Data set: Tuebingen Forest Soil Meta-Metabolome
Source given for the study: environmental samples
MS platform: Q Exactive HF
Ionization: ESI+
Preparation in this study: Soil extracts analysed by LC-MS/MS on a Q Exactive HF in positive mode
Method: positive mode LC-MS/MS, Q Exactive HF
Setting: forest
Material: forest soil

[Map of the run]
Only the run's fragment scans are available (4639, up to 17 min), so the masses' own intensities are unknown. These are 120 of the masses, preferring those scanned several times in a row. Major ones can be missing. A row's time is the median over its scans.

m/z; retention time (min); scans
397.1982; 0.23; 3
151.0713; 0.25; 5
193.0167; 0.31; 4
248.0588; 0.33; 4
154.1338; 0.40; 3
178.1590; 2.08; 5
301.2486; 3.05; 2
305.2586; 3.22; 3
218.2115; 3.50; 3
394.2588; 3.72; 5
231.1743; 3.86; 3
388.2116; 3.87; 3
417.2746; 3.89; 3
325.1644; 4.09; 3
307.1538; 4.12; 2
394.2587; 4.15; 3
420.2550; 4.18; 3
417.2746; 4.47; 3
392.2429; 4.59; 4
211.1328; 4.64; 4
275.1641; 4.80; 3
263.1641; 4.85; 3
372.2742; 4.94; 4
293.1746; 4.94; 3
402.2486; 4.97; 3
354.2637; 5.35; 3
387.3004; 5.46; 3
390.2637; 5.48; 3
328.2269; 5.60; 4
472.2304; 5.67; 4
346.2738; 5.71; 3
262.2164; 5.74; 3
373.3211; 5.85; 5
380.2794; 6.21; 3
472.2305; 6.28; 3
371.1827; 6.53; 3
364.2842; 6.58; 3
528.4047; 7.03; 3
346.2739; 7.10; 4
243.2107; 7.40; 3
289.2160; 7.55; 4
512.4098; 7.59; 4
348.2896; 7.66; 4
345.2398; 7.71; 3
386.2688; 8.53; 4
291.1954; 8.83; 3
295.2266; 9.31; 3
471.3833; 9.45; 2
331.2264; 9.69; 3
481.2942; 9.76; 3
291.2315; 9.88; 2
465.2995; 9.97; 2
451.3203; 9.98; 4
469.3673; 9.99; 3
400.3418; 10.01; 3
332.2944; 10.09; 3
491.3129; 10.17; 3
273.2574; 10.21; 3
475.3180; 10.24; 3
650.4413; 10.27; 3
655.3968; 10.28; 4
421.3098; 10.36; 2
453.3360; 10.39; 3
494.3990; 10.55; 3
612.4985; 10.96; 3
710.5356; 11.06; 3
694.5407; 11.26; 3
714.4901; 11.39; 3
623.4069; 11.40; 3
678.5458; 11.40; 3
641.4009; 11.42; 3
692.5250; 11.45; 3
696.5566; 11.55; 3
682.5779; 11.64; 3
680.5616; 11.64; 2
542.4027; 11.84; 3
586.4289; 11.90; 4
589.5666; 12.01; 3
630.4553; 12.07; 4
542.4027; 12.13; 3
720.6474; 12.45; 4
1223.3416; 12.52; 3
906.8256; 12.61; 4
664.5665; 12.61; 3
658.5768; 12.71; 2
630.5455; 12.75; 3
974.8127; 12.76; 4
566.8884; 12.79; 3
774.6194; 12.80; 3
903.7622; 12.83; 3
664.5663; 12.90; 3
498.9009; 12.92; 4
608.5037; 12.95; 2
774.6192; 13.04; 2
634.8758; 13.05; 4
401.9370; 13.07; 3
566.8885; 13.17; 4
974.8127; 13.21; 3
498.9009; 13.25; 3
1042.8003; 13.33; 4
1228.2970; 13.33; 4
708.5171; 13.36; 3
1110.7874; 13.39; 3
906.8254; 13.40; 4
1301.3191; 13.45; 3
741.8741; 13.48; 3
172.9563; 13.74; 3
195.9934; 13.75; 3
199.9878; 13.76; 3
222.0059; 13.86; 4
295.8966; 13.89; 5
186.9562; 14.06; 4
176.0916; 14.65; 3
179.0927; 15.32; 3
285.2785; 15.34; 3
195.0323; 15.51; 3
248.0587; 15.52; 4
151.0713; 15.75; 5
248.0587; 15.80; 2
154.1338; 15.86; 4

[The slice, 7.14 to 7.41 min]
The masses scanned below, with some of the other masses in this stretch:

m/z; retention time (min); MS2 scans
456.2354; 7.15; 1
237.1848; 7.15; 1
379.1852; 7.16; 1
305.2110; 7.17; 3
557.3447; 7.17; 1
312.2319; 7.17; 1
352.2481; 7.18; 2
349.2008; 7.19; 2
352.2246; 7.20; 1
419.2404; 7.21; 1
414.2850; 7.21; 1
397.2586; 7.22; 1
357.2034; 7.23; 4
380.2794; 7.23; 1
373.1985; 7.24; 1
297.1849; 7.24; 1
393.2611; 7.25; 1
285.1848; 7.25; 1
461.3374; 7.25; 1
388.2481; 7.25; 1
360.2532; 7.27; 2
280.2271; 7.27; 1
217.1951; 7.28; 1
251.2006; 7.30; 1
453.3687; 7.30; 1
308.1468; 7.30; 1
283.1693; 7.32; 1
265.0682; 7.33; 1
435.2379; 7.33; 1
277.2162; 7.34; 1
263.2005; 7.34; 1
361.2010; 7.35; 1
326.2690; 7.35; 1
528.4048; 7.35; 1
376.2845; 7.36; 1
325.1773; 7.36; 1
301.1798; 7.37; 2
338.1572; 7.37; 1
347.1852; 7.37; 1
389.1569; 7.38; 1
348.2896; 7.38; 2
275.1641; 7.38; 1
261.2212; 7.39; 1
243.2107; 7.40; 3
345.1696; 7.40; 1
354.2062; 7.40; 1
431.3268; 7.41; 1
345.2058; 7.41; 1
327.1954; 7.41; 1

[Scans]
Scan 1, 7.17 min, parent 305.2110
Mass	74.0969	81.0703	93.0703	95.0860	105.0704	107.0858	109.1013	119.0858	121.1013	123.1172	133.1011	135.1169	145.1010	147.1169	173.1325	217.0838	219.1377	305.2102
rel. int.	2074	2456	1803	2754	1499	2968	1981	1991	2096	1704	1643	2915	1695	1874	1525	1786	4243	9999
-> Ion formula C19H29O3+; adduct and structure open. (p = 1.00).
Peak formulas, by exact mass:
  305.2102: C19H29O3+ precursor
  219.1377: C14H19O2+ loss of C5H10O
  119.0858: C9H11+
  109.1013: C8H13+
  107.0858: C8H11+
  105.0704: C8H9+
  95.0860: C7H11+
  93.0703: C7H9+
  81.0703: C6H9+

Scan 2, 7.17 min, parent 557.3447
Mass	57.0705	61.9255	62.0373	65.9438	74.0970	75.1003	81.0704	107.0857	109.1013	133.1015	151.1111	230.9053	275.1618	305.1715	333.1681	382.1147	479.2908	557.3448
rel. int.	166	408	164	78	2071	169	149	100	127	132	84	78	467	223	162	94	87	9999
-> Best ion formula, uncertain: C31H50NaO7+. This ion alone may not settle the call.

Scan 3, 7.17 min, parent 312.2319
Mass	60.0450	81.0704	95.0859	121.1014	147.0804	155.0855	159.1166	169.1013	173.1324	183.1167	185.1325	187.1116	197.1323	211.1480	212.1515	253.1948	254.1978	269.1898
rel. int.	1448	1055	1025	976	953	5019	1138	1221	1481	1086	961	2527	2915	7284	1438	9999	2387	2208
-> Ion formula C21H30NO+; adduct and structure open. (p = 0.94).
Peak formulas, by exact mass:
  269.1898: C19H25O+ loss of C2H5N
  253.1948: C19H25+ loss of C2H5NO
  211.1480: C16H19+
  197.1323: C15H17+
  187.1116: C13H15O+
  185.1325: C14H17+
  183.1167: C14H15+
  169.1013: C13H13+
  155.0855: C12H11+
  147.0804: C10H11O+
  95.0859: C7H11+
  81.0704: C6H9+
  60.0450: C2H6NO+

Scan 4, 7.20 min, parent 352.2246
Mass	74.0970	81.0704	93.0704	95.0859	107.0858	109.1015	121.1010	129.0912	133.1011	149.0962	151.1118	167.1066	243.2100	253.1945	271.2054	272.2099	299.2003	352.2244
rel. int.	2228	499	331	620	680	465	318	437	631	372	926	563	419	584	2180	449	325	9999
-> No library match. No confident formula. By mass alone: 151.1118 C10H15O+, 149.0962 C10H13O+, 129.0912 C7H13O2+, 109.1015 C8H13+, 107.0858 C8H11+, 95.0859 C7H11+, 93.0704 C7H9+, 81.0704 C6H9+.

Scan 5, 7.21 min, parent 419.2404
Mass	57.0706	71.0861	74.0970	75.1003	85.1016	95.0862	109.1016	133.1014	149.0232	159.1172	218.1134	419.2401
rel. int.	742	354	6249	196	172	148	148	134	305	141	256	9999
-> Best ion formula, uncertain: C22H36NaO6+.

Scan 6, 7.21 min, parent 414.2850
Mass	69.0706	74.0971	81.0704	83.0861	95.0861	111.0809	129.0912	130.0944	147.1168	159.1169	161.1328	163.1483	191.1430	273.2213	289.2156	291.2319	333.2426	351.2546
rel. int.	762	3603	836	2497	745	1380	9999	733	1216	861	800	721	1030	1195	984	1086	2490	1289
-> Ion formula C22H40NO6+; adduct and structure open. (p = 0.99).
Peak formulas, by exact mass:
  333.2426: C21H33O3+
  291.2319: C19H31O2+
  273.2213: C19H29O+
  191.1430: C13H19O+
  163.1483: C12H19+
  161.1328: C12H17+
  129.0912: C7H13O2+
  111.0809: C7H11O+
  95.0861: C7H11+
  83.0861: C6H11+
  81.0704: C6H9+
  69.0706: C5H9+

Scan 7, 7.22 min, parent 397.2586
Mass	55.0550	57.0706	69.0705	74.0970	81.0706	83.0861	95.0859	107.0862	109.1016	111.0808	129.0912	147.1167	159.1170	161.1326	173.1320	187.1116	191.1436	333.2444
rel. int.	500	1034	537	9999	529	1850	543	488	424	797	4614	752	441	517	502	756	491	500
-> Best ion formula, uncertain: C22H37O6+. Much of the strong signal is not assigned to this ion.

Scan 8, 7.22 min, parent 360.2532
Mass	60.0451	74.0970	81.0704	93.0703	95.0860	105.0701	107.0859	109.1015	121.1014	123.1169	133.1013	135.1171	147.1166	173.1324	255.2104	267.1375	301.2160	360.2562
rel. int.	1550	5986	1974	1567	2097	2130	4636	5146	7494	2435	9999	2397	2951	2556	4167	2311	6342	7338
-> Level 3: C20H30O3 | [M+CH3CN+H]+ | C=CC1(C)C=C2C(O)CC3C(C)(C(=O)O)CCCC3(C)C2CC1 or isomer.
Peak formulas, by exact mass:
  360.2562: C22H34NO3+ precursor
  301.2160: C20H29O2+ loss of C2H5NO
  255.2104: C19H27+
  109.1015: C8H13+
  107.0859: C8H11+
  105.0701: C8H9+
  95.0860: C7H11+
  93.0703: C7H9+
  81.0704: C6H9+

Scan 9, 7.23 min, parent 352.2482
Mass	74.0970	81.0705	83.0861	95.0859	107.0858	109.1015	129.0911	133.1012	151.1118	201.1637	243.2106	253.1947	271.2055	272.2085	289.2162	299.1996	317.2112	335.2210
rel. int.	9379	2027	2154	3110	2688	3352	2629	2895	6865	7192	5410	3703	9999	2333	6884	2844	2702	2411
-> Ion formula C20H34NO4+; adduct and structure open. (p = 1.00).
Peak formulas, by exact mass:
  317.2112: C20H29O3+ loss of H2O + NH3
  289.2162: C19H29O2+ loss of CH5NO2
  271.2055: C19H27O+
  253.1947: C19H25+
  243.2106: C18H27+
  201.1637: C15H21+
  151.1118: C10H15O+
  129.0911: C7H13O2+
  109.1015: C8H13+
  107.0858: C8H11+
  95.0859: C7H11+
  83.0861: C6H11+
  81.0705: C6H9+

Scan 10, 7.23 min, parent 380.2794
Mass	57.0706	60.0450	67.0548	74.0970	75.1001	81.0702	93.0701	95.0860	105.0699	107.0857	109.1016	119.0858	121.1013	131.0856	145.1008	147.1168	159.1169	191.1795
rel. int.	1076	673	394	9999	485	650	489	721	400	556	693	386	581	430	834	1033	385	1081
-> Ion formula C22H38NO4+; adduct and structure open. (p = 1.00).
Peak formulas, by exact mass:
  191.1795: C14H23+
  109.1016: C8H13+
  107.0857: C8H11+
  95.0860: C7H11+
  93.0701: C7H9+
  81.0702: C6H9+
  74.0970: C4H12N+
  60.0450: C2H6NO+
  57.0706: C4H9+

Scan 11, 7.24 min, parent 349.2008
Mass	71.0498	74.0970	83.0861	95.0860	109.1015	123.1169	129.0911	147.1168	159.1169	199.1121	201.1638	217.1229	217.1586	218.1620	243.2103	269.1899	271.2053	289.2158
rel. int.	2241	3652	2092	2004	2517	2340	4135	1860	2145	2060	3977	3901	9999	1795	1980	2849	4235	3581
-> Likely formula C20H28O5 ([M+H]+, ion C20H29O5+). (p = 0.91).
Peak formulas, by exact mass:
  271.2053: C19H27O+ loss of CH2O4
  269.1899: C19H25O+ loss of CH4O4
  243.2103: C18H27+
  217.1586: C15H21O+
  217.1229: C14H17O2+
  201.1638: C15H21+
  199.1121: C14H15O+
  129.0911: C7H13O2+
  109.1015: C8H13+
  95.0860: C7H11+
  83.0861: C6H11+
  71.0498: C4H7O+

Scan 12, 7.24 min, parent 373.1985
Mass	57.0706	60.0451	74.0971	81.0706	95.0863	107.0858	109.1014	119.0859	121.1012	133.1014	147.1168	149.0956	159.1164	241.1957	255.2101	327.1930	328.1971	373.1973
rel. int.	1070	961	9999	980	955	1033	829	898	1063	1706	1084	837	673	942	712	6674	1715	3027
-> Likely formula C20H30O5 ([M+Na]+, ion C20H30NaO5+). (p = 0.89).
Peak formulas, by exact mass:
  373.1973: C20H30NaO5+ precursor
  327.1930: C19H28NaO3+ loss of CH2O2
  241.1957: C18H25+
  149.0956: C10H13O+
  119.0859: C9H11+
  109.1014: C8H13+
  107.0858: C8H11+
  95.0863: C7H11+
  81.0706: C6H9+
  57.0706: C4H9+

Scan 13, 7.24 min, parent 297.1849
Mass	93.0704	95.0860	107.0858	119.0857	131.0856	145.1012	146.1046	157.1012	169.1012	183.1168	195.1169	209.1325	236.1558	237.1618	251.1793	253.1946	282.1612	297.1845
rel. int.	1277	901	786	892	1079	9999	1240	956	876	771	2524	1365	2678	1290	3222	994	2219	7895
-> Ion formula C20H25O2+; adduct and structure open. (p = 1.00). Class: Prenol lipids.
Peak formulas, by exact mass:
  297.1845: C20H25O2+ precursor
  282.1612: C19H22O2+•
  253.1946: C19H25+ loss of CO2
  251.1793: C19H23+ loss of CH2O2
  236.1558: C18H20+•
  209.1325: C16H17+ loss of C4H8O2
  195.1169: C15H15+
  183.1168: C14H15+
  169.1012: C13H13+
  157.1012: C12H13+
  119.0857: C9H11+
  107.0858: C8H11+
  95.0860: C7H11+
  93.0704: C7H9+

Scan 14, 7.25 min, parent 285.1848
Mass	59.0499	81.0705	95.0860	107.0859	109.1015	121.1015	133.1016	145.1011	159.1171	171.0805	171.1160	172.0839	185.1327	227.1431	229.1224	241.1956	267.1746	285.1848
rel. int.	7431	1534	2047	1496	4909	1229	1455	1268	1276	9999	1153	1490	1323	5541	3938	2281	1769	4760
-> Ion formula C19H25O2+; adduct and structure open. (p = 1.00).
Peak formulas, by exact mass:
  285.1848: C19H25O2+ precursor
  267.1746: C19H23O+ loss of H2O
  241.1956: C18H25+ loss of CO2
  229.1224: C15H17O2+ loss of C4H8
  227.1431: C16H19O+ loss of C3H6O
  185.1327: C14H17+
  171.0805: C12H11O+
  109.1015: C8H13+
  107.0859: C8H11+
  95.0860: C7H11+
  81.0705: C6H9+
  59.0499: C3H7O+

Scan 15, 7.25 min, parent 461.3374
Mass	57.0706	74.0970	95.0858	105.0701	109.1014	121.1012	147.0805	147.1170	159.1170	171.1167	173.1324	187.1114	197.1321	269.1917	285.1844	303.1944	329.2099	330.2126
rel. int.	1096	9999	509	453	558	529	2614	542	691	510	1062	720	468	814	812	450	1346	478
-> Best ion formula, uncertain: C27H45N2O4+. (p = 0.53).
Peak formulas, by exact mass:
  285.1844: C19H25O2+
  197.1321: C15H17+
  187.1114: C13H15O+
  171.1167: C13H15+
  147.0805: C10H11O+
  109.1014: C8H13+
  105.0701: C8H9+
  95.0858: C7H11+
  74.0970: C4H12N+
  57.0706: C4H9+

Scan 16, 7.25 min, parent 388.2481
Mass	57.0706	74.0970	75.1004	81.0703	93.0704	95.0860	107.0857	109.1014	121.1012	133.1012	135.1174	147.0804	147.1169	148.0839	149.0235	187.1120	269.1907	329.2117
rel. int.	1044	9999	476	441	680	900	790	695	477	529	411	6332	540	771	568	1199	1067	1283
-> Ion formula C23H34NO4+; adduct and structure open. (p = 0.97).
Peak formulas, by exact mass:
  329.2117: C21H29O3+ loss of C2H5NO
  269.1907: C19H25O+
  187.1120: C13H15O+
  149.0235: C8H5O3+
  147.0804: C10H11O+
  109.1014: C8H13+
  107.0857: C8H11+
  95.0860: C7H11+
  93.0704: C7H9+
  81.0703: C6H9+
  57.0706: C4H9+

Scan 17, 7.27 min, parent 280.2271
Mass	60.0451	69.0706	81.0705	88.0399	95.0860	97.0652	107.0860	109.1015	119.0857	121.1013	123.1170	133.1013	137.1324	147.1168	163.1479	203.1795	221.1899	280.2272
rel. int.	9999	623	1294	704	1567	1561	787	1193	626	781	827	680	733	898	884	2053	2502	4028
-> Ion formula C17H30NO2+; adduct and structure open. (p = 0.99).
Peak formulas, by exact mass:
  280.2272: C17H30NO2+ precursor
  221.1899: C15H25O+ loss of C2H5NO
  203.1795: C15H23+ loss of C2H7NO2
  163.1479: C12H19+
  137.1324: C10H17+
  119.0857: C9H11+
  109.1015: C8H13+
  107.0860: C8H11+
  97.0652: C6H9O+
  95.0860: C7H11+
  88.0399: C3H6NO2+
  81.0705: C6H9+
  69.0706: C5H9+
  60.0451: C2H6NO+

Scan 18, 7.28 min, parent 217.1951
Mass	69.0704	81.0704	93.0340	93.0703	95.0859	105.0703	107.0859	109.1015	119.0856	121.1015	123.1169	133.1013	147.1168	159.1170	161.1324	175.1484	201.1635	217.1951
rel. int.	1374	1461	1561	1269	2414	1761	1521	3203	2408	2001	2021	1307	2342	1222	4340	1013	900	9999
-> Ion formula C16H25+; adduct and structure open. (p = 1.00).
Peak formulas, by exact mass:
  217.1951: C16H25+ precursor
  201.1635: C15H21+ loss of CH4
  175.1484: C13H19+ loss of C3H6
  161.1324: C12H17+ loss of C4H8
  119.0856: C9H11+ loss of C7H14
  109.1015: C8H13+
  107.0859: C8H11+
  105.0703: C8H9+
  95.0859: C7H11+
  93.0703: C7H9+
  81.0704: C6H9+
  69.0704: C5H9+

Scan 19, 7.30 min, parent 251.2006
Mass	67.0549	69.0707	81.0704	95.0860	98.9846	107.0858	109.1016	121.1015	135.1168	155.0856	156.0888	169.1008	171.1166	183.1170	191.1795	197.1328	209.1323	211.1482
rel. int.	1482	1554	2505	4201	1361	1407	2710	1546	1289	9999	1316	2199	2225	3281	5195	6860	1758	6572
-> Likely formula C16H26O2 ([M+H]+, ion C16H27O2+). Much of the strong signal is not assigned to this ion.

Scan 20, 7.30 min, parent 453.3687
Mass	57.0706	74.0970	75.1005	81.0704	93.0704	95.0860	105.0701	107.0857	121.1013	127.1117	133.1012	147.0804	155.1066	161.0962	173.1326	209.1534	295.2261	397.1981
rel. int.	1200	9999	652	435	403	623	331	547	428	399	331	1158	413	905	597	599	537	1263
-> Best ion formula, uncertain: C26H49N2O4+. This ion alone may not settle the call. (p = 0.61).
Peak formulas, by exact mass:
  209.1534: C13H21O2+
  161.0962: C11H13O+
  155.1066: C9H15O2+
  147.0804: C10H11O+
  107.0857: C8H11+
  95.0860: C7H11+
  93.0704: C7H9+
  81.0704: C6H9+
  74.0970: C4H12N+
  57.0706: C4H9+

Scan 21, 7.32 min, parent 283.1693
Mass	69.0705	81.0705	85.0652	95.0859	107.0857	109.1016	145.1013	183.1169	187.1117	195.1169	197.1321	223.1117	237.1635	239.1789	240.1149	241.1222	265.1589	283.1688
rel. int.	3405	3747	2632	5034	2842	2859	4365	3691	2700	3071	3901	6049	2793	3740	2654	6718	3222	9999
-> Ion formula C19H23O2+; adduct and structure open. (p = 1.00).
Peak formulas, by exact mass:
  283.1688: C19H23O2+ precursor
  265.1589: C19H21O+ loss of H2O
  241.1222: C16H17O2+ loss of C3H6
  240.1149: C16H16O2+•
  239.1789: C18H23+ loss of CO2
  237.1635: C18H21+ loss of CH2O2
  223.1117: C16H15O+ loss of C3H8O
  197.1321: C15H17+ loss of C4H6O2
  195.1169: C15H15+ loss of C4H8O2
  187.1117: C13H15O+ loss of C6H8O
  183.1169: C14H15+
  109.1016: C8H13+
  107.0857: C8H11+
  95.0859: C7H11+
  85.0652: C5H9O+
  81.0705: C6H9+
  69.0705: C5H9+

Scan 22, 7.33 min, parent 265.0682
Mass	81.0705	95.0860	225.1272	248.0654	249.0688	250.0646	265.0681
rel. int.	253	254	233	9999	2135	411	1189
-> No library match. Ranked ion formulas (unconfirmed): C17H13OS+, score 0.89. Top candidate: [M+H]+ of C17H12OS.

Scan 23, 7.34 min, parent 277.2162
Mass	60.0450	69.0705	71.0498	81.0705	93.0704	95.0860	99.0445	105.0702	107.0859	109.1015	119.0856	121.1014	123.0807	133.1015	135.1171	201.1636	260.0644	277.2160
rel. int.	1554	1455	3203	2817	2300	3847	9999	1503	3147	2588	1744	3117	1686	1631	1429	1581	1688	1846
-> Ion formula C18H29O2+; adduct and structure open. (p = 1.00).
Peak formulas, by exact mass:
  277.2160: C18H29O2+ precursor
  201.1636: C15H21+ loss of C3H8O2
  123.0807: C8H11O+
  119.0856: C9H11+
  109.1015: C8H13+
  107.0859: C8H11+
  105.0702: C8H9+
  99.0445: C5H7O2+
  95.0860: C7H11+
  93.0704: C7H9+
  81.0705: C6H9+
  71.0498: C4H7O+
  69.0705: C5H9+

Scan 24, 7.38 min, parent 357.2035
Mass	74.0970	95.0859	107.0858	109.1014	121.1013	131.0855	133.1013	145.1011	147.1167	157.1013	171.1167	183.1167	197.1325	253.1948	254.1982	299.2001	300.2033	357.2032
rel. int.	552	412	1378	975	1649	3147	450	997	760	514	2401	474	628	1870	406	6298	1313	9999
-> Likely formula C20H30O4 ([M+Na]+, ion C20H30NaO4+). (p = 0.93).
Peak formulas, by exact mass:
  357.2032: C20H30NaO4+ precursor
  299.2001: C20H27O2+
  253.1948: C19H25+
  197.1325: C15H17+
  183.1167: C14H15+
  171.1167: C13H15+
  157.1013: C12H13+
  109.1014: C8H13+
  107.0858: C8H11+
  95.0859: C7H11+

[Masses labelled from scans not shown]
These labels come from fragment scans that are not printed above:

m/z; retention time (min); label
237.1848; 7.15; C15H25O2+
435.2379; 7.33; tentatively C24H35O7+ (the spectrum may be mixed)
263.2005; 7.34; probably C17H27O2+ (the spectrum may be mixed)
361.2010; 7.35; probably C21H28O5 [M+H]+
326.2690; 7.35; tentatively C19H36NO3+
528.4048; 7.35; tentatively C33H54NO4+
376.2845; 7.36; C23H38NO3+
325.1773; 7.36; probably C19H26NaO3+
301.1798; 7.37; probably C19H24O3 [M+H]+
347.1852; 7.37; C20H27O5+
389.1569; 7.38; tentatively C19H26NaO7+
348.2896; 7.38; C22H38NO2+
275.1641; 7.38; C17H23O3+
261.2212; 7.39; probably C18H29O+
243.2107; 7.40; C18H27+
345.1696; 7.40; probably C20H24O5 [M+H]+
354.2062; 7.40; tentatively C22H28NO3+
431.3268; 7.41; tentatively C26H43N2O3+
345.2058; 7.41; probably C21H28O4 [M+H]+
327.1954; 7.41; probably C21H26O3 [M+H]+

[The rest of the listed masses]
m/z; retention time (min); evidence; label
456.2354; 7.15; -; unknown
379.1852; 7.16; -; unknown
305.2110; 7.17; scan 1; C19H29O3+
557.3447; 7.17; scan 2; tentatively C31H50NaO7+
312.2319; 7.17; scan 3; C21H30NO+
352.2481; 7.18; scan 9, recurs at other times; C20H34NO4+ (perhaps background, or a peak's tail)
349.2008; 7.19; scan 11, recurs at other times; probably C20H28O5 [M+H]+ (perhaps background, or a peak's tail)
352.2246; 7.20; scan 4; unknown
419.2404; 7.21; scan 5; tentatively C22H36NaO6+
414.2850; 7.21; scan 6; C22H40NO6+
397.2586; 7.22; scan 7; tentatively C22H37O6+ (the spectrum may be mixed)
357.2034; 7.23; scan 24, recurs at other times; probably C20H30O4 [M+Na]+ (perhaps background, or a peak's tail)
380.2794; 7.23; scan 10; C22H38NO4+
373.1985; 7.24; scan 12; probably C20H30O5 [M+Na]+
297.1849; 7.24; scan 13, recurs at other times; C20H25O2+ (perhaps background, or a peak's tail)
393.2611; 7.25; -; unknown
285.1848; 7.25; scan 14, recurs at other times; C19H25O2+ (perhaps background, or a peak's tail)
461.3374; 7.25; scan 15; tentatively C27H45N2O4+
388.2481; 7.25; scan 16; C23H34NO4+
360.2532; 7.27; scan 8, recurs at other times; tentatively C=CC1(C)C=C2C(O)CC3C(C)(C(=O)O)CCCC3(C)C2CC1 or an isomer, C20H30O3 [M+CH3CN+H]+ (perhaps background, or a peak's tail)
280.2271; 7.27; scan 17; C17H30NO2+
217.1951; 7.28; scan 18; C16H25+
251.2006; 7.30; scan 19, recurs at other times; probably C16H26O2 [M+H]+ (the spectrum may be mixed) (perhaps background, or a peak's tail)
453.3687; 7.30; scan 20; tentatively C26H49N2O4+
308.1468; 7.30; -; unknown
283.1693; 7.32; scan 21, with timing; probably [M+H-H2O]+ of the molecule that gives 301.1798 (C19H24O3)
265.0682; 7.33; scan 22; unknown
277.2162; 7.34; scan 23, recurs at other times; C18H29O2+ (perhaps background, or a peak's tail)
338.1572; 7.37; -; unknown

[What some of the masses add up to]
- At 7.37 min, 2 masses probably come from one molecule, C19H24O3: 301.1798 [M+H]+ and 283.1693 [M+H-H2O]+.